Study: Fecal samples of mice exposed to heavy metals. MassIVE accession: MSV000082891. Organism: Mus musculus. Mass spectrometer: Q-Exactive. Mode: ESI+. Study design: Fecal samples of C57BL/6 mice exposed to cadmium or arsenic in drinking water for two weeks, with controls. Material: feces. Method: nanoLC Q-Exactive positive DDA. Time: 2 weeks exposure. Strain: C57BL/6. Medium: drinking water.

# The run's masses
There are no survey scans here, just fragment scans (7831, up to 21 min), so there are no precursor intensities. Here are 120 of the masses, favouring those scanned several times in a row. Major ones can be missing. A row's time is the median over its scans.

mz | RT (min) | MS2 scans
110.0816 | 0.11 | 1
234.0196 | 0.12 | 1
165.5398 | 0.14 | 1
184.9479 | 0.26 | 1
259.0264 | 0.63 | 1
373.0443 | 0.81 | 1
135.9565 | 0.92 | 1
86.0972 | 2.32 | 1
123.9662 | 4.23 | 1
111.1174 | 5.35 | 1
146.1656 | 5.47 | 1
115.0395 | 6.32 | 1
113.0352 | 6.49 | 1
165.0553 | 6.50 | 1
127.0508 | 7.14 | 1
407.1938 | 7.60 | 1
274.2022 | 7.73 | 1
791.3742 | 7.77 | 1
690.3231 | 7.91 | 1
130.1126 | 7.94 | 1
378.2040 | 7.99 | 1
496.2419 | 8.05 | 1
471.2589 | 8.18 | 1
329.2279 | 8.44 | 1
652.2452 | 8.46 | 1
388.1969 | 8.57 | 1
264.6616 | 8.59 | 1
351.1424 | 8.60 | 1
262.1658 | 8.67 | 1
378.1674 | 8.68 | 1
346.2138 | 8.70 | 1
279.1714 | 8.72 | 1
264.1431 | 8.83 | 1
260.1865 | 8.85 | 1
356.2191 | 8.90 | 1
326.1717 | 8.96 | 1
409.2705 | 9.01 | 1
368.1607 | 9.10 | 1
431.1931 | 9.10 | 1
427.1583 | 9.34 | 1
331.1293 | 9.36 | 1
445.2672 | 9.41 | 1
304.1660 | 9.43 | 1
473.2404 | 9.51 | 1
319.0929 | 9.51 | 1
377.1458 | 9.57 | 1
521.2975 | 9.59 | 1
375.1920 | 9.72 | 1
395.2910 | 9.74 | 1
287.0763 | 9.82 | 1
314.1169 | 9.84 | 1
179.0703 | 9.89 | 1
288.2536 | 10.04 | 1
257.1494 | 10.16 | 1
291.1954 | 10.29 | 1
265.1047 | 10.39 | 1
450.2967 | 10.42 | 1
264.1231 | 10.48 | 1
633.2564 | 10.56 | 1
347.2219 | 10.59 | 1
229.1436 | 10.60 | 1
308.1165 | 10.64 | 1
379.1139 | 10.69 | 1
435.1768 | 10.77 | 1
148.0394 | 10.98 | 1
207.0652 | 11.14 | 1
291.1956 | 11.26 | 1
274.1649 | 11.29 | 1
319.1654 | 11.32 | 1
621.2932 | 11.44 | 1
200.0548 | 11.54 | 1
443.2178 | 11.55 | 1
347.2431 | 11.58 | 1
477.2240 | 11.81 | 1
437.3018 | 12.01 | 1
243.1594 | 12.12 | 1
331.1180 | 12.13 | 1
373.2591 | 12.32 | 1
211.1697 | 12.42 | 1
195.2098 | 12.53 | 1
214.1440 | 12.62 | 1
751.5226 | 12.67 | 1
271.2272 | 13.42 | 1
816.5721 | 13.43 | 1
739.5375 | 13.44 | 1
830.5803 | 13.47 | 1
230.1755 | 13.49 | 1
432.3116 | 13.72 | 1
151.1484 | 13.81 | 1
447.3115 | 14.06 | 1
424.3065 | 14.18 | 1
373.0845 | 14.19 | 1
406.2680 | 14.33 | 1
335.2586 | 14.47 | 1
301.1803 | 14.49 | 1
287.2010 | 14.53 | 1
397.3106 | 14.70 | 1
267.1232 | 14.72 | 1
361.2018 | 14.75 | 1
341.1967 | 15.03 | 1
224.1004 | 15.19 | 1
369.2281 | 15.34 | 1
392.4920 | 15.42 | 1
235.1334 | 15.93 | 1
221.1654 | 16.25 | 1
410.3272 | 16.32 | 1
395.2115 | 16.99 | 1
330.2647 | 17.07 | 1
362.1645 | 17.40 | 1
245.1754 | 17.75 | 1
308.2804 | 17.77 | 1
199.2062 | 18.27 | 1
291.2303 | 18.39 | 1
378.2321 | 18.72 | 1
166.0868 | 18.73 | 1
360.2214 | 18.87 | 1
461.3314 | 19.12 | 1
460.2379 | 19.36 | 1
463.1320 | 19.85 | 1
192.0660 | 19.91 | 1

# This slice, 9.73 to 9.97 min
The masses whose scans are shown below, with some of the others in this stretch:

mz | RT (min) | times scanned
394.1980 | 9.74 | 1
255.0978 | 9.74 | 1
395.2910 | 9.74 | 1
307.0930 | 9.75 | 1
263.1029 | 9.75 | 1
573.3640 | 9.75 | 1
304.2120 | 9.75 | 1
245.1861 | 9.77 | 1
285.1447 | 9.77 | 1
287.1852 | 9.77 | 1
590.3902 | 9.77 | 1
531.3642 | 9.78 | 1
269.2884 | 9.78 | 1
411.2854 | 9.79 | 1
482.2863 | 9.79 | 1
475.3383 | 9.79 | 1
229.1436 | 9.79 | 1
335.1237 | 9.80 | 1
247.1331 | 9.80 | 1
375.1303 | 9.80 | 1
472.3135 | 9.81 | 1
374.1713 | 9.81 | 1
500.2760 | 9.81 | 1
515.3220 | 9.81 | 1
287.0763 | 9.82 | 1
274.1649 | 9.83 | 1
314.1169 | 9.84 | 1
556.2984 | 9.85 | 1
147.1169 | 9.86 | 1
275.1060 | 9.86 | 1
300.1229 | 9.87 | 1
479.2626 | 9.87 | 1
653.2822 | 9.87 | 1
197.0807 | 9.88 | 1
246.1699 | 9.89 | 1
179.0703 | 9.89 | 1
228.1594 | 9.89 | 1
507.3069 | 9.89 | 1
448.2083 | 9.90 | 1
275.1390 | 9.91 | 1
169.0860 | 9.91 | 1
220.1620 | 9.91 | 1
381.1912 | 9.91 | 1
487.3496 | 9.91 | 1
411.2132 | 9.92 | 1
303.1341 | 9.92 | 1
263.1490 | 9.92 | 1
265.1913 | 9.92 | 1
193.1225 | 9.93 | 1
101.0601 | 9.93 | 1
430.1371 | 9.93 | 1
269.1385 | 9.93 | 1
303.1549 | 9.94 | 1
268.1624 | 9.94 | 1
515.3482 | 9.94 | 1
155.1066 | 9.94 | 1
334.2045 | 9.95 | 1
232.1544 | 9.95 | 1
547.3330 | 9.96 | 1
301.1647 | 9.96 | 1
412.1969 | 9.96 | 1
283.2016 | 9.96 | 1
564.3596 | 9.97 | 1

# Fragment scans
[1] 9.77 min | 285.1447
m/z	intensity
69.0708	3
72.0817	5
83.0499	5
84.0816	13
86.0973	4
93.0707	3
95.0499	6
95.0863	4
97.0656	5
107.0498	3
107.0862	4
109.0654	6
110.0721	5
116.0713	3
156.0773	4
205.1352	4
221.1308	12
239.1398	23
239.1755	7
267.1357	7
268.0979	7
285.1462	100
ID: Ion formula probably C13H21N2O5+. Confidence 0.83.
Peak assignments:
285.1462 C13H21N2O5+ precursor
267.1357 C13H19N2O4+ (H2O lost)
239.1398 C12H19N2O3+ (CH2O2 lost)
221.1308 C12H17N2O2+ (CH2O2 + H2O lost)
205.1352 C12H17N2O+ (CH4O4 lost)
116.0713 C5H10NO2+
109.0654 C7H9O+
107.0862 C8H11+
107.0498 C7H7O+
97.0656 C6H9O+
95.0863 C7H11+
95.0499 C6H7O+
93.0707 C7H9+
86.0973 C5H12N+
84.0816 C5H10N+
83.0499 C5H7O+
72.0817 C4H10N+
69.0708 C5H9+

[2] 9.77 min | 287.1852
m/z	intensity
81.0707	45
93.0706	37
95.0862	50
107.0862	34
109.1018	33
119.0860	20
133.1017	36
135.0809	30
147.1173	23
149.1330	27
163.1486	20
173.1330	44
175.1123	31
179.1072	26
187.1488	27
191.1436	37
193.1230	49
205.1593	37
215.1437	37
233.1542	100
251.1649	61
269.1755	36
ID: Likely formula C15H26O5 ([M+H]+, ion C15H27O5+). Confidence 0.78.
Peak assignments:
269.1755 C15H25O4+ (H2O lost)
251.1649 C15H23O3+ (2 H2O lost)
233.1542 C15H21O2+ (3 H2O lost)
215.1437 C15H19O+
205.1593 C14H21O+
193.1230 C12H17O2+
191.1436 C13H19O+
187.1488 C14H19+
175.1123 C12H15O+
173.1330 C13H17+
163.1486 C12H19+
149.1330 C11H17+
147.1173 C11H15+
135.0809 C9H11O+
133.1017 C10H13+
119.0860 C9H11+
109.1018 C8H13+
107.0862 C8H11+
95.0862 C7H11+
93.0706 C7H9+
81.0707 C6H9+

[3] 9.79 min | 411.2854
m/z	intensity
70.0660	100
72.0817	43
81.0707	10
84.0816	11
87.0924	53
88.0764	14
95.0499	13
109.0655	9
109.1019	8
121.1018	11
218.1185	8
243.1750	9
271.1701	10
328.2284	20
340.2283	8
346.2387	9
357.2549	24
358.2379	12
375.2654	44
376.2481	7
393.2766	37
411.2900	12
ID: Likely formula C22H38N2O5 ([M+H]+, ion C22H39N2O5+). Confidence 0.88.
Peak assignments:
411.2900 C22H39N2O5+ precursor
393.2766 C22H37N2O4+ (H2O lost)
376.2481 C22H34NO4+ (H2O + NH3 lost)
375.2654 C22H35N2O3+ (2 H2O lost)
358.2379 C22H32NO3+ (2 H2O + NH3 lost)
357.2549 C22H33N2O2+ (3 H2O lost)
346.2387 C21H32NO3+
340.2283 C22H30NO2+
328.2284 C21H30NO2+
218.1185 C13H16NO2+
121.1018 C9H13+
109.1019 C8H13+
109.0655 C7H9O+
95.0499 C6H7O+
88.0764 C4H10NO+
87.0924 C4H11N2+
84.0816 C5H10N+
81.0707 C6H9+
72.0817 C4H10N+
70.0660 C4H8N+

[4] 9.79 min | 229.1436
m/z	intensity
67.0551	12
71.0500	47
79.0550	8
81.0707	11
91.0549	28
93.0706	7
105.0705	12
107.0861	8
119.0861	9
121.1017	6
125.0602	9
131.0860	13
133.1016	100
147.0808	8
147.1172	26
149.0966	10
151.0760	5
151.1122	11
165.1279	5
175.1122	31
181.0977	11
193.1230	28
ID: Likely formula C12H20O4 ([M+H]+, ion C12H21O4+). Confidence 0.98.
Peak assignments:
193.1230 C12H17O2+ (2 H2O lost)
175.1122 C12H15O+ (3 H2O lost)
165.1279 C11H17O+ (CH2O2 + H2O lost)
151.1122 C10H15O+ (C2H6O3 lost)
151.0760 C9H11O2+
149.0966 C10H13O+
147.1172 C11H15+
147.0808 C10H11O+
133.1016 C10H13+
131.0860 C10H11+
125.0602 C7H9O2+
121.1017 C9H13+
119.0861 C9H11+
107.0861 C8H11+
105.0705 C8H9+
93.0706 C7H9+
91.0549 C7H7+
81.0707 C6H9+
79.0550 C6H7+
71.0500 C4H7O+
67.0551 C5H7+

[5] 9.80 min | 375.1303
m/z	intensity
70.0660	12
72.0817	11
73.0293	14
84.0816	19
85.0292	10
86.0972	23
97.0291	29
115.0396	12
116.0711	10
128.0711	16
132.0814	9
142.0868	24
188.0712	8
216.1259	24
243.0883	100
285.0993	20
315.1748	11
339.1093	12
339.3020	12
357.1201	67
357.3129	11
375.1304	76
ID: Likely formula C17H18N4O6 ([M+H]+, ion C17H19N4O6+). Confidence 0.90. Likely class: Pteridines and derivatives.
Possible structures for C17H18N4O6 [M+H]+ (probability):
21% Vitamin B2 aldehyde, Cc1cc2nc3c(=O)[nH]c(=O)nc-3n(CC(O)C(O)C(O)C=O)c2cc1C
14% Cc1cc2nc3c(=O)[nH]c(=O)nc-3n(CC3OC(O)C(O)C3O)c2cc1C
65% none of these
Peak assignments:
375.1304 C17H19N4O6+ precursor
357.1201 C17H17N4O5+ (H2O lost)
339.1093 C17H15N4O4+ (2 H2O lost)
285.0993 C14H13N4O3+ (C3H6O3 lost)
243.0883 C12H11N4O2+
216.1259 C13H16N2O+•
188.0712 C11H10NO2+
142.0868 C7H12NO2+
132.0814 C9H10N+
128.0711 C6H10NO2+
116.0711 C5H10NO2+
115.0396 C5H7O3+
97.0291 C5H5O2+
86.0972 C5H12N+
85.0292 C4H5O2+
84.0816 C5H10N+
73.0293 C3H5O2+
72.0817 C4H10N+
70.0660 C4H8N+

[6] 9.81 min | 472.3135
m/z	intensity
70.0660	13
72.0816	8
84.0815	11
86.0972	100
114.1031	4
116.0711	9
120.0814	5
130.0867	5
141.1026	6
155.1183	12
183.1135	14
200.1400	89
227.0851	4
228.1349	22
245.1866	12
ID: Likely formula C22H41N5O6 ([M+H]+, ion C22H42N5O6+). Confidence 0.89.
Peak assignments:
245.1866 C12H25N2O3+
228.1349 C10H18N3O3+
200.1400 C9H18N3O2+
183.1135 C9H15N2O2+
155.1183 C8H15N2O+
141.1026 C7H13N2O+
130.0867 C6H12NO2+
120.0814 C8H10N+
116.0711 C5H10NO2+
114.1031 C5H12N3+
86.0972 C5H12N+
84.0815 C5H10N+
72.0816 C4H10N+
70.0660 C4H8N+

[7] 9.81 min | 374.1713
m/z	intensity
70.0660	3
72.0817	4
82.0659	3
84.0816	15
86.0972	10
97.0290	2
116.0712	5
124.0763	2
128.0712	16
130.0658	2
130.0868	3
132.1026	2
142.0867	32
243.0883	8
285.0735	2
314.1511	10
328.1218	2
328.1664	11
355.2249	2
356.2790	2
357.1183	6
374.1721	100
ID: Likely formula C19H23N3O5 ([M+H]+, ion C19H24N3O5+). Confidence 0.81.
Peak assignments:
374.1721 C19H24N3O5+ precursor
328.1664 C18H22N3O3+ (CH2O2 lost)
314.1511 C17H20N3O3+ (C2H4O2 lost)
142.0867 C7H12NO2+
132.1026 C6H14NO2+
130.0868 C6H12NO2+
130.0658 C9H8N+
128.0712 C6H10NO2+
124.0763 C7H10NO+
116.0712 C5H10NO2+
97.0290 C5H5O2+
86.0972 C5H12N+
84.0816 C5H10N+
82.0659 C5H8N+
72.0817 C4H10N+
70.0660 C4H8N+

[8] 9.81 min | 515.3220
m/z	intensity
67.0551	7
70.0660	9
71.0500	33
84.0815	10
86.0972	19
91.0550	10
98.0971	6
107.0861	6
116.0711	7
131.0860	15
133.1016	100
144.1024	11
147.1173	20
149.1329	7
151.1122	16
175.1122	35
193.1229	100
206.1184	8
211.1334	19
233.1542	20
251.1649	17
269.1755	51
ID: Low-mass fragments fit 149.1329 C11H17+, 147.1173 C11H15+, 133.1016 C10H13+, 131.0860 C10H11+, 116.0711 C5H10NO2+, 107.0861 C8H11+, 98.0971 C6H12N+, 91.0550 C7H7+, 86.0972 C5H12N+, 84.0815 C5H10N+, 71.0500 C4H7O+, 70.0660 C4H8N+, 67.0551 C5H7+. Possible markers: 86.0972 (leucine or isoleucine immonium). No confident formula. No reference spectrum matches.

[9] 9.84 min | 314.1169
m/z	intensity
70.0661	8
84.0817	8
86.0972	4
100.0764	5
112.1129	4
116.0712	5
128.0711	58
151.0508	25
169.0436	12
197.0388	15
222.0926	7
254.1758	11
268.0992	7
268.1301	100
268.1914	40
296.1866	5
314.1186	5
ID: Low-mass fragments fit 100.0764 C5H10NO+, 84.0817 C5H10N+, 70.0661 C4H8N+. No confident formula. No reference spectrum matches.

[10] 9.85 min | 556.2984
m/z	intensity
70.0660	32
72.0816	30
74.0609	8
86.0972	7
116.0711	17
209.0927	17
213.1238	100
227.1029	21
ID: Ion formula C25H42N5O9+; adduct and structure open. Confidence 0.99. Likely class: Polypeptides.
Peak assignments:
227.1029 C10H15N2O4+
213.1238 C10H17N2O3+
209.0927 C10H13N2O3+
116.0711 C5H10NO2+
86.0972 C5H12N+
74.0609 C3H8NO+
72.0816 C4H10N+
70.0660 C4H8N+

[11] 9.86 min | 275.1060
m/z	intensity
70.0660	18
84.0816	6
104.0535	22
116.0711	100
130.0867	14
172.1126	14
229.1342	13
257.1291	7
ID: Likely formula C11H18N2O4S ([M+H]+, ion C11H19N2O4S+). Confidence 0.96. Likely class: Carboxylic acids and derivatives.
Possible structures for C11H18N2O4S [M+H]+ (probability):
23% CSCCC(NC=O)C(=O)N1CCCC1C(=O)O (in silico)
77% none of these
Peak assignments:
130.0867 C6H12NO2+
116.0711 C5H10NO2+
104.0535 C4H10NS+
84.0816 C5H10N+
70.0660 C4H8N+

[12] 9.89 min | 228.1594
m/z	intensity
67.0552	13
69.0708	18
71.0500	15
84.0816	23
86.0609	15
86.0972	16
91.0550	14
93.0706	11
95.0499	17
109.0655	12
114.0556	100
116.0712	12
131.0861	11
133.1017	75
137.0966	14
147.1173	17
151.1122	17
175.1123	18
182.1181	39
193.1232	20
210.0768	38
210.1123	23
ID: Ion formula C12H22NO3+; adduct and structure open. Confidence 0.96.
Peak assignments:
193.1232 C12H17O2+ (H2O + NH3 lost)
182.1181 C10H16NO2+ (C2H6O lost)
175.1123 C12H15O+ (2 H2O + NH3 lost)
151.1122 C10H15O+ (C2H7NO2 lost)
147.1173 C11H15+
137.0966 C9H13O+ (C3H9NO2 lost)
133.1017 C10H13+
131.0861 C10H11+
109.0655 C7H9O+
95.0499 C6H7O+
93.0706 C7H9+
91.0550 C7H7+
71.0500 C4H7O+
69.0708 C5H9+
67.0552 C5H7+

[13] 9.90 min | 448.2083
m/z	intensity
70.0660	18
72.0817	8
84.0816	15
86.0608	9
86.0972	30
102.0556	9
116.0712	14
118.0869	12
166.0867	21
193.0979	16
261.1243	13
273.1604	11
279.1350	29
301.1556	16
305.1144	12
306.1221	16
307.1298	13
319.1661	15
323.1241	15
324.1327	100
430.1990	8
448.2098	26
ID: Mass differences fit C5H7NO3 to 319.1661. Tentative formulas, best first: C22H30N3O7+ 0.68. Top candidate: [M+H]+ of C22H29N3O7. If C22H30N3O7+: peaks explained: 430.1990 C22H28N3O6+, 323.1241 C15H19N2O6+, 319.1661 C17H23N2O4+, 307.1298 C15H19N2O5+, 305.1144 C15H17N2O5+, 301.1556 C17H21N2O3+, 279.1350 C14H19N2O4+, 273.1604 C16H21N2O2+, 261.1243 C14H17N2O3+, 193.0979 C10H13N2O2+, 166.0867 C9H12NO2+, 118.0869 C5H12NO2+, 116.0712 C5H10NO2+, 102.0556 C4H8NO2+, 86.0972 C5H12N+, 86.0608 C4H8NO+, 84.0816 C5H10N+, 72.0817 C4H10N+, 70.0660 C4H8N+. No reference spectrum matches.

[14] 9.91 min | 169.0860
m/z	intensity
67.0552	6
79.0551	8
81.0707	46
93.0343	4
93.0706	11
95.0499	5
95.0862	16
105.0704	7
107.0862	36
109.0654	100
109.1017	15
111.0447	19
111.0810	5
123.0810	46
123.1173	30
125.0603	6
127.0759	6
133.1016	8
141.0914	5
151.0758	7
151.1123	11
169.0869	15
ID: Ion formula C9H13O3+; adduct and structure open. Possibly formed in the source. Confidence 0.99.
Peak assignments:
169.0869 C9H13O3+ precursor
151.0758 C9H11O2+ (H2O lost)
141.0914 C8H13O2+ (CO lost)
127.0759 C7H11O2+ (C2H2O lost)
125.0603 C7H9O2+ (C2H4O lost)
123.0810 C8H11O+ (CH2O2 lost)
111.0810 C7H11O+ (C2H2O2 lost)
111.0447 C6H7O2+ (C3H6O lost)
109.0654 C7H9O+ (C2H4O2 lost)
107.0862 C8H11+ (CH2O3 lost)
105.0704 C8H9+ (CH2O2 + H2O lost)
95.0862 C7H11+ (C2H2O3 lost)
95.0499 C6H7O+ (C3H6O2 lost)
93.0706 C7H9+ (C2H4O3 lost)
93.0343 C6H5O+ (C3H8O2 lost)
81.0707 C6H9+ (C3H4O3 lost)
79.0551 C6H7+ (C3H6O3 lost)
67.0552 C5H7+

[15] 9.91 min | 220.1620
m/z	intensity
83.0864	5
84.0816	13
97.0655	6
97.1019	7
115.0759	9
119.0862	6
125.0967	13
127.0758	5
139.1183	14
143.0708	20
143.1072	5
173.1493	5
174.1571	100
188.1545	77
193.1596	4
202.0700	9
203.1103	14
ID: Mass differences fit CH2O2 to 174.1571. No confident formula. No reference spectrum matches.

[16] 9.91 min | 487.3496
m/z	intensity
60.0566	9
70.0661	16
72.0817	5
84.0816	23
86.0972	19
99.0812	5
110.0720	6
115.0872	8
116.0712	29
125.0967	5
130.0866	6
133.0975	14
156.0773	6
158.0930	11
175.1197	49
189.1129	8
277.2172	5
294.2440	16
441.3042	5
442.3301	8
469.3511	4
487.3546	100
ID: Mass differences fit CH3NO to 442.3301. Tentative formulas, best first: C24H47N4O6+ 0.63. If C24H47N4O6+: assigned ions: 442.3301 C23H44N3O5+, 294.2440 C18H32NO2+, 277.2172 C18H29O2+, 189.1129 C9H17O4+, 175.1197 C6H15N4O2+, 158.0930 C6H12N3O2+, 156.0773 C6H10N3O2+, 133.0975 C5H13N2O2+, 130.0866 C6H12NO2+, 125.0967 C8H13O+, 116.0712 C5H10NO2+, 115.0872 C5H11N2O+, 110.0720 C5H8N3+, 99.0812 C6H11O+, 86.0972 C5H12N+, 84.0816 C5H10N+, 72.0817 C4H10N+, 70.0661 C4H8N+. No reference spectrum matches.

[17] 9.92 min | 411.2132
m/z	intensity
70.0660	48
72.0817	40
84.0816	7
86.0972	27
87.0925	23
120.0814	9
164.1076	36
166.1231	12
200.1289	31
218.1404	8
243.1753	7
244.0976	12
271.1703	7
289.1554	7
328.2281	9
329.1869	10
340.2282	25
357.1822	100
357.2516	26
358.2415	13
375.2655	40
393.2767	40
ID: Ion formula probably C20H31N2O7+. A better scan would help confirm this. Confidence 0.72.
Peak assignments:
357.1822 C20H25N2O4+ (3 H2O lost)
329.1869 C19H25N2O3+
289.1554 C16H21N2O3+
271.1703 C18H23O2+
243.1753 C17H23O+
218.1404 C10H20NO4+
200.1289 C10H18NO3+
166.1231 C10H16NO+
164.1076 C10H14NO+
120.0814 C8H10N+
87.0925 C4H11N2+
86.0972 C5H12N+
84.0816 C5H10N+
72.0817 C4H10N+
70.0660 C4H8N+

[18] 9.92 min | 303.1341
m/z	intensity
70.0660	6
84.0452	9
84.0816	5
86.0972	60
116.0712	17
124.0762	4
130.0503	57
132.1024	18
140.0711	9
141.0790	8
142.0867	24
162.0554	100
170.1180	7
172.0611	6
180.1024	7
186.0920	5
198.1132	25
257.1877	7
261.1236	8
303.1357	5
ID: Ion formula C16H19N2O4+; adduct and structure open. A better scan would help confirm this. Confidence 0.94.
Peak assignments:
303.1357 C16H19N2O4+ precursor
261.1236 C14H17N2O3+ (C2H2O lost)
198.1132 C10H16NO3+
186.0920 C12H12NO+
180.1024 C10H14NO2+
172.0611 C7H10NO4+
162.0554 C9H8NO2+
142.0867 C7H12NO2+
140.0711 C7H10NO2+
132.1024 C6H14NO2+
130.0503 C5H8NO3+
124.0762 C7H10NO+
116.0712 C5H10NO2+
86.0972 C5H12N+
84.0816 C5H10N+
84.0452 C4H6NO+
70.0660 C4H8N+

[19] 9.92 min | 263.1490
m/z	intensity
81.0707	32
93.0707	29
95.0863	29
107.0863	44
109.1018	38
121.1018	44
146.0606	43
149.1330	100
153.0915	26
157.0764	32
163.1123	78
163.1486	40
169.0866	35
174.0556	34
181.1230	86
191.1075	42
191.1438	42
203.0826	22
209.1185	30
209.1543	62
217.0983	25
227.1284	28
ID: Mass differences fit 2 H2O to 227.1284, 3 H2O to 209.1185. Low-mass fragments fit 157.0764 C10H9N2+, 109.1018 C8H13+, 107.0863 C8H11+, 95.0863 C7H11+, 93.0707 C7H9+, 81.0707 C6H9+. No confident formula. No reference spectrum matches.

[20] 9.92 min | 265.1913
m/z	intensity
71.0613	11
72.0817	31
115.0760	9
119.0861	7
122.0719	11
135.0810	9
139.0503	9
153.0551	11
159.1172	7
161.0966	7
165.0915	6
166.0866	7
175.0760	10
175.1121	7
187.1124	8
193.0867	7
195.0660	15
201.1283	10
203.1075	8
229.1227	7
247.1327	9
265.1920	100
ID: Ion formula probably C15H25N2O2+. Confidence 0.53.
Peak assignments:
265.1920 C15H25N2O2+ precursor
201.1283 C14H17O+
187.1124 C13H15O+
175.1121 C12H15O+ (C3H10N2O lost)
166.0866 C9H12NO2+ (C6H13N lost)
165.0915 C10H13O2+
161.0966 C11H13O+
159.1172 C12H15+
139.0503 C6H7N2O2+
135.0810 C9H11O+
119.0861 C9H11+
115.0760 C6H11O2+
72.0817 C4H10N+
71.0613 C3H7N2+

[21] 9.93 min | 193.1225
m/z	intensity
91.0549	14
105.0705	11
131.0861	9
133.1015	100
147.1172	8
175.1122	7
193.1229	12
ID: Ion formula C12H17O2+; adduct and structure open. Possibly formed in the source. Confidence 1.00.
Peak assignments:
193.1229 C12H17O2+ precursor
175.1122 C12H15O+ (H2O lost)
147.1172 C11H15+ (CH2O2 lost)
133.1015 C10H13+ (C2H4O2 lost)
131.0861 C10H11+ (C2H6O2 lost)
105.0705 C8H9+ (C4H8O2 lost)
91.0549 C7H7+

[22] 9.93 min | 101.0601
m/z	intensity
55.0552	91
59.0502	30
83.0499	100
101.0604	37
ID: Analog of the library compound (Cc1cc(O)c(C)o1); mass difference -12.0000, -C. So [M+H]+ of C5H8O2. Treat the relationship as a lead only.
Peak assignments:
101.0604 C5H9O2+ precursor
83.0499 C5H7O+ (H2O lost)
59.0502 C3H7O+ (C2H2O lost)
55.0552 C4H7+ (CH2O2 lost)

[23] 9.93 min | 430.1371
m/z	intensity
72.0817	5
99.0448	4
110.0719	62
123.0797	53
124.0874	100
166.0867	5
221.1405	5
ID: Ion formula probably C16H24N5O7S+. A better scan would help confirm this. Confidence 0.57.
Possible structures for C16H23N5O7S [M+H]+ (probability):
11% CSCC1OC(n2cnc3c(NC4OC(CO)C(O)C4O)ncnc32)C(O)C1O (in silico)
89% none of these
Peak assignments:
166.0867 C9H12NO2+
124.0874 C6H10N3+
123.0797 C6H9N3+•
110.0719 C5H8N3+
99.0448 C5H7O2+
72.0817 C4H10N+

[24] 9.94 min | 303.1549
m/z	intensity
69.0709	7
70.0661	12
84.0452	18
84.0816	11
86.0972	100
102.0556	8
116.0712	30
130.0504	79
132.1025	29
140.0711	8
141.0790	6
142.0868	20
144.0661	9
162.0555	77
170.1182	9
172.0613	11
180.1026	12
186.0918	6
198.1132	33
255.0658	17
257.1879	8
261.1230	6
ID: Ion formula probably C13H23N2O6+. This spectrum alone may not be enough to confirm it. Confidence 0.55.
Peak assignments:
198.1132 C10H16NO3+
186.0918 C12H12NO+
180.1026 C10H14NO2+
172.0613 C7H10NO4+
170.1182 C9H16NO2+
162.0555 C9H8NO2+
144.0661 C6H10NO3+
142.0868 C7H12NO2+
140.0711 C7H10NO2+
132.1025 C6H14NO2+
130.0504 C5H8NO3+
116.0712 C5H10NO2+
102.0556 C4H8NO2+
86.0972 C5H12N+
84.0816 C5H10N+
84.0452 C4H6NO+
70.0661 C4H8N+
69.0709 C5H9+

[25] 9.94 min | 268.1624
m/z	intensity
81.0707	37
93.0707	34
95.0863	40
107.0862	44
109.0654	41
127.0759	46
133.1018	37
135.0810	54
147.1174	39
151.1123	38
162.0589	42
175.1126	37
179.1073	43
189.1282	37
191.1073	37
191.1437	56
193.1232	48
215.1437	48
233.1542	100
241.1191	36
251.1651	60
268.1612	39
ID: Low-mass fragments fit 95.0863 C7H11+, 81.0707 C6H9+. No confident formula. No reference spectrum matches.

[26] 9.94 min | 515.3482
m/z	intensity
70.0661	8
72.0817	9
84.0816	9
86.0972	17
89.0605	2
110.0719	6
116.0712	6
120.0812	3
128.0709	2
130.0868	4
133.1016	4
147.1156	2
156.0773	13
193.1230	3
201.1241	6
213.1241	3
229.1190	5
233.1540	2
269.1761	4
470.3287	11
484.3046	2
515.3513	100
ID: Mass differences fit CH3NO to 470.3287. Low-mass fragments fit 156.0773 C6H10N3O2+, 133.1016 C10H13+, 120.0812 C8H10N+, 116.0712 C5H10NO2+, 89.0605 C4H9O2+, 86.0972 C5H12N+, 84.0816 C5H10N+, 72.0817 C4H10N+, 70.0661 C4H8N+. Possible markers: 120.0812 (phenylalanine immonium), 86.0972 (leucine or isoleucine immonium), 84.0816 (lysine or pipecolate immonium). No confident formula. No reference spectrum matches.

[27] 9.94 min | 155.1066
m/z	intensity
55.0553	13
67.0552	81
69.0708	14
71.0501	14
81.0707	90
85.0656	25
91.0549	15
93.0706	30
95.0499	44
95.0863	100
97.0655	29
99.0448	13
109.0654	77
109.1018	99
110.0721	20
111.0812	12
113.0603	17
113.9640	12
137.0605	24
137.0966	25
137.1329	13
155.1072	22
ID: Ion formula C9H15O2+; adduct and structure open. Confidence 1.00.
Peak assignments:
155.1072 C9H15O2+ precursor
137.0966 C9H13O+ (H2O lost)
113.0603 C6H9O2+ (C3H6 lost)
111.0812 C7H11O+ (C2H4O lost)
109.1018 C8H13+ (CH2O2 lost)
109.0654 C7H9O+ (C2H6O lost)
99.0448 C5H7O2+ (C4H8 lost)
97.0655 C6H9O+ (C3H6O lost)
95.0863 C7H11+ (C2H4O2 lost)
95.0499 C6H7O+ (C3H8O lost)
93.0706 C7H9+ (C2H6O2 lost)
91.0549 C7H7+
85.0656 C5H9O+ (C4H6O lost)
81.0707 C6H9+ (C3H6O2 lost)
71.0501 C4H7O+ (C5H8O lost)
69.0708 C5H9+ (C4H6O2 lost)
67.0552 C5H7+ (C4H8O2 lost)
55.0553 C4H7+

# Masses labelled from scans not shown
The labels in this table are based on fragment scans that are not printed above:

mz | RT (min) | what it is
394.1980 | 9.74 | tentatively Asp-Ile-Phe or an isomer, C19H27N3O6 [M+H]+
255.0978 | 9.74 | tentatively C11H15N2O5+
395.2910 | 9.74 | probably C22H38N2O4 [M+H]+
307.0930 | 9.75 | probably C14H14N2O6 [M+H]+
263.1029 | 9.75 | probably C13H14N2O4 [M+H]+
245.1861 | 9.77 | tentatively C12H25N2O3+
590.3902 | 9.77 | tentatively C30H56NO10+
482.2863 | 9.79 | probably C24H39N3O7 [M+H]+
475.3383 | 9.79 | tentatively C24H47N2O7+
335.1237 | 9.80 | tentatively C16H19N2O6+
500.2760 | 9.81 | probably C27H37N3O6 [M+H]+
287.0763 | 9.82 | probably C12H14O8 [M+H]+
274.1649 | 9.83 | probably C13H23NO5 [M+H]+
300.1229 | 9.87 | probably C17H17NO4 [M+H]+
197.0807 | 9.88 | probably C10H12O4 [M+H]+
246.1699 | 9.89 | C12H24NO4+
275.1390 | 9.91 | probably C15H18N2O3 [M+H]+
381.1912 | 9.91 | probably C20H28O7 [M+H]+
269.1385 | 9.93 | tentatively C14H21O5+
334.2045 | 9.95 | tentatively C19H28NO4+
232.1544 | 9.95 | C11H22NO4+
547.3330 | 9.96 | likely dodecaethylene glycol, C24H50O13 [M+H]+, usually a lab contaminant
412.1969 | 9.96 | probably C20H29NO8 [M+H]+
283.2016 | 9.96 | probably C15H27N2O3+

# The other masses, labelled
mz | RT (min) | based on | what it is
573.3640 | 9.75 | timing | probably [2M+H]+ of the molecule that gives 287.1852 (C15H26O5)
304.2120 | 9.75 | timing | probably [M+NH4]+ of the molecule that gives 287.1852 (C15H26O5)
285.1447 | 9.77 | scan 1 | tentatively C13H21N2O5+
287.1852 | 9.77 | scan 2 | probably C15H26O5 [M+H]+
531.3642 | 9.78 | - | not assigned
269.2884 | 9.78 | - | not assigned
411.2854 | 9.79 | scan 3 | probably C22H38N2O5 [M+H]+
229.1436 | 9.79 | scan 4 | probably C12H20O4 [M+H]+
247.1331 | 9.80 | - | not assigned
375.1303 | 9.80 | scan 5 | probably C17H18N4O6 [M+H]+
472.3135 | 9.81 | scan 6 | probably C22H41N5O6 [M+H]+
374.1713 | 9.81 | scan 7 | probably C19H23N3O5 [M+H]+
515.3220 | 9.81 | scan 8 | not assigned
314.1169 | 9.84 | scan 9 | not assigned
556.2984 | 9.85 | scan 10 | C25H42N5O9+
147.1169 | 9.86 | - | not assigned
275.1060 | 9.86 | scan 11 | probably C11H18N2O4S [M+H]+
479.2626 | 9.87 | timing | probably [2M+Na]+ of the molecule that gives 229.1436 (C12H20O4)
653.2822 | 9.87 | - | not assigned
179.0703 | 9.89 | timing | probably [M+H-H2O]+ of the molecule that gives 197.0807 (C10H12O4)
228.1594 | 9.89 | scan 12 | C12H22NO3+
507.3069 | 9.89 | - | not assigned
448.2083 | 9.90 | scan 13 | not assigned
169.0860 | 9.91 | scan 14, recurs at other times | C9H13O3+ (perhaps background, or a peak's tail)
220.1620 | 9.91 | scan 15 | not assigned
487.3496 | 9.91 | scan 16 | not assigned
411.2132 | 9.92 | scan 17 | tentatively C20H31N2O7+
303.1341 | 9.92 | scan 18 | probably C16H19N2O4+
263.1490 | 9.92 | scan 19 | not assigned
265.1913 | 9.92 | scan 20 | tentatively C15H25N2O2+
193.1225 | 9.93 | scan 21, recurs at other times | C12H17O2+ (perhaps background, or a peak's tail)
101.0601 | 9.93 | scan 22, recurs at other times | probably C5H8O2 [M+H]+ (perhaps background, or a peak's tail)
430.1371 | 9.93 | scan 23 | tentatively C16H24N5O7S+
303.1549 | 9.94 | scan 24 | tentatively C13H23N2O6+
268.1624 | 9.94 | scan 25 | not assigned
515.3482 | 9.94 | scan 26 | not assigned
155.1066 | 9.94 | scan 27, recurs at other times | C9H15O2+ (perhaps background, or a peak's tail)
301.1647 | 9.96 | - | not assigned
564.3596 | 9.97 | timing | probably [M+NH4]+ of the molecule that gives 547.3330 (likely dodecaethylene glycol), usually a lab contaminant

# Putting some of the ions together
- At 9.77 min, 3 masses probably come from one molecule, C15H26O5: 287.1852 [M+H]+, 304.2120 [M+NH4]+ and 573.3640 [2M+H]+.
- At 9.79 min, 2 masses probably come from one molecule, C12H20O4: 229.1436 [M+H]+ and 479.2626 [2M+Na]+.
- At 9.88 min, 2 masses probably come from one molecule, C10H12O4: 197.0807 [M+H]+ and 179.0703 [M+H-H2O]+.
- At 9.96 min, 2 masses probably come from one molecule, likely dodecaethylene glycol (C24H50O13), usually a lab contaminant: 547.3330 [M+H]+ and 564.3596 [M+NH4]+.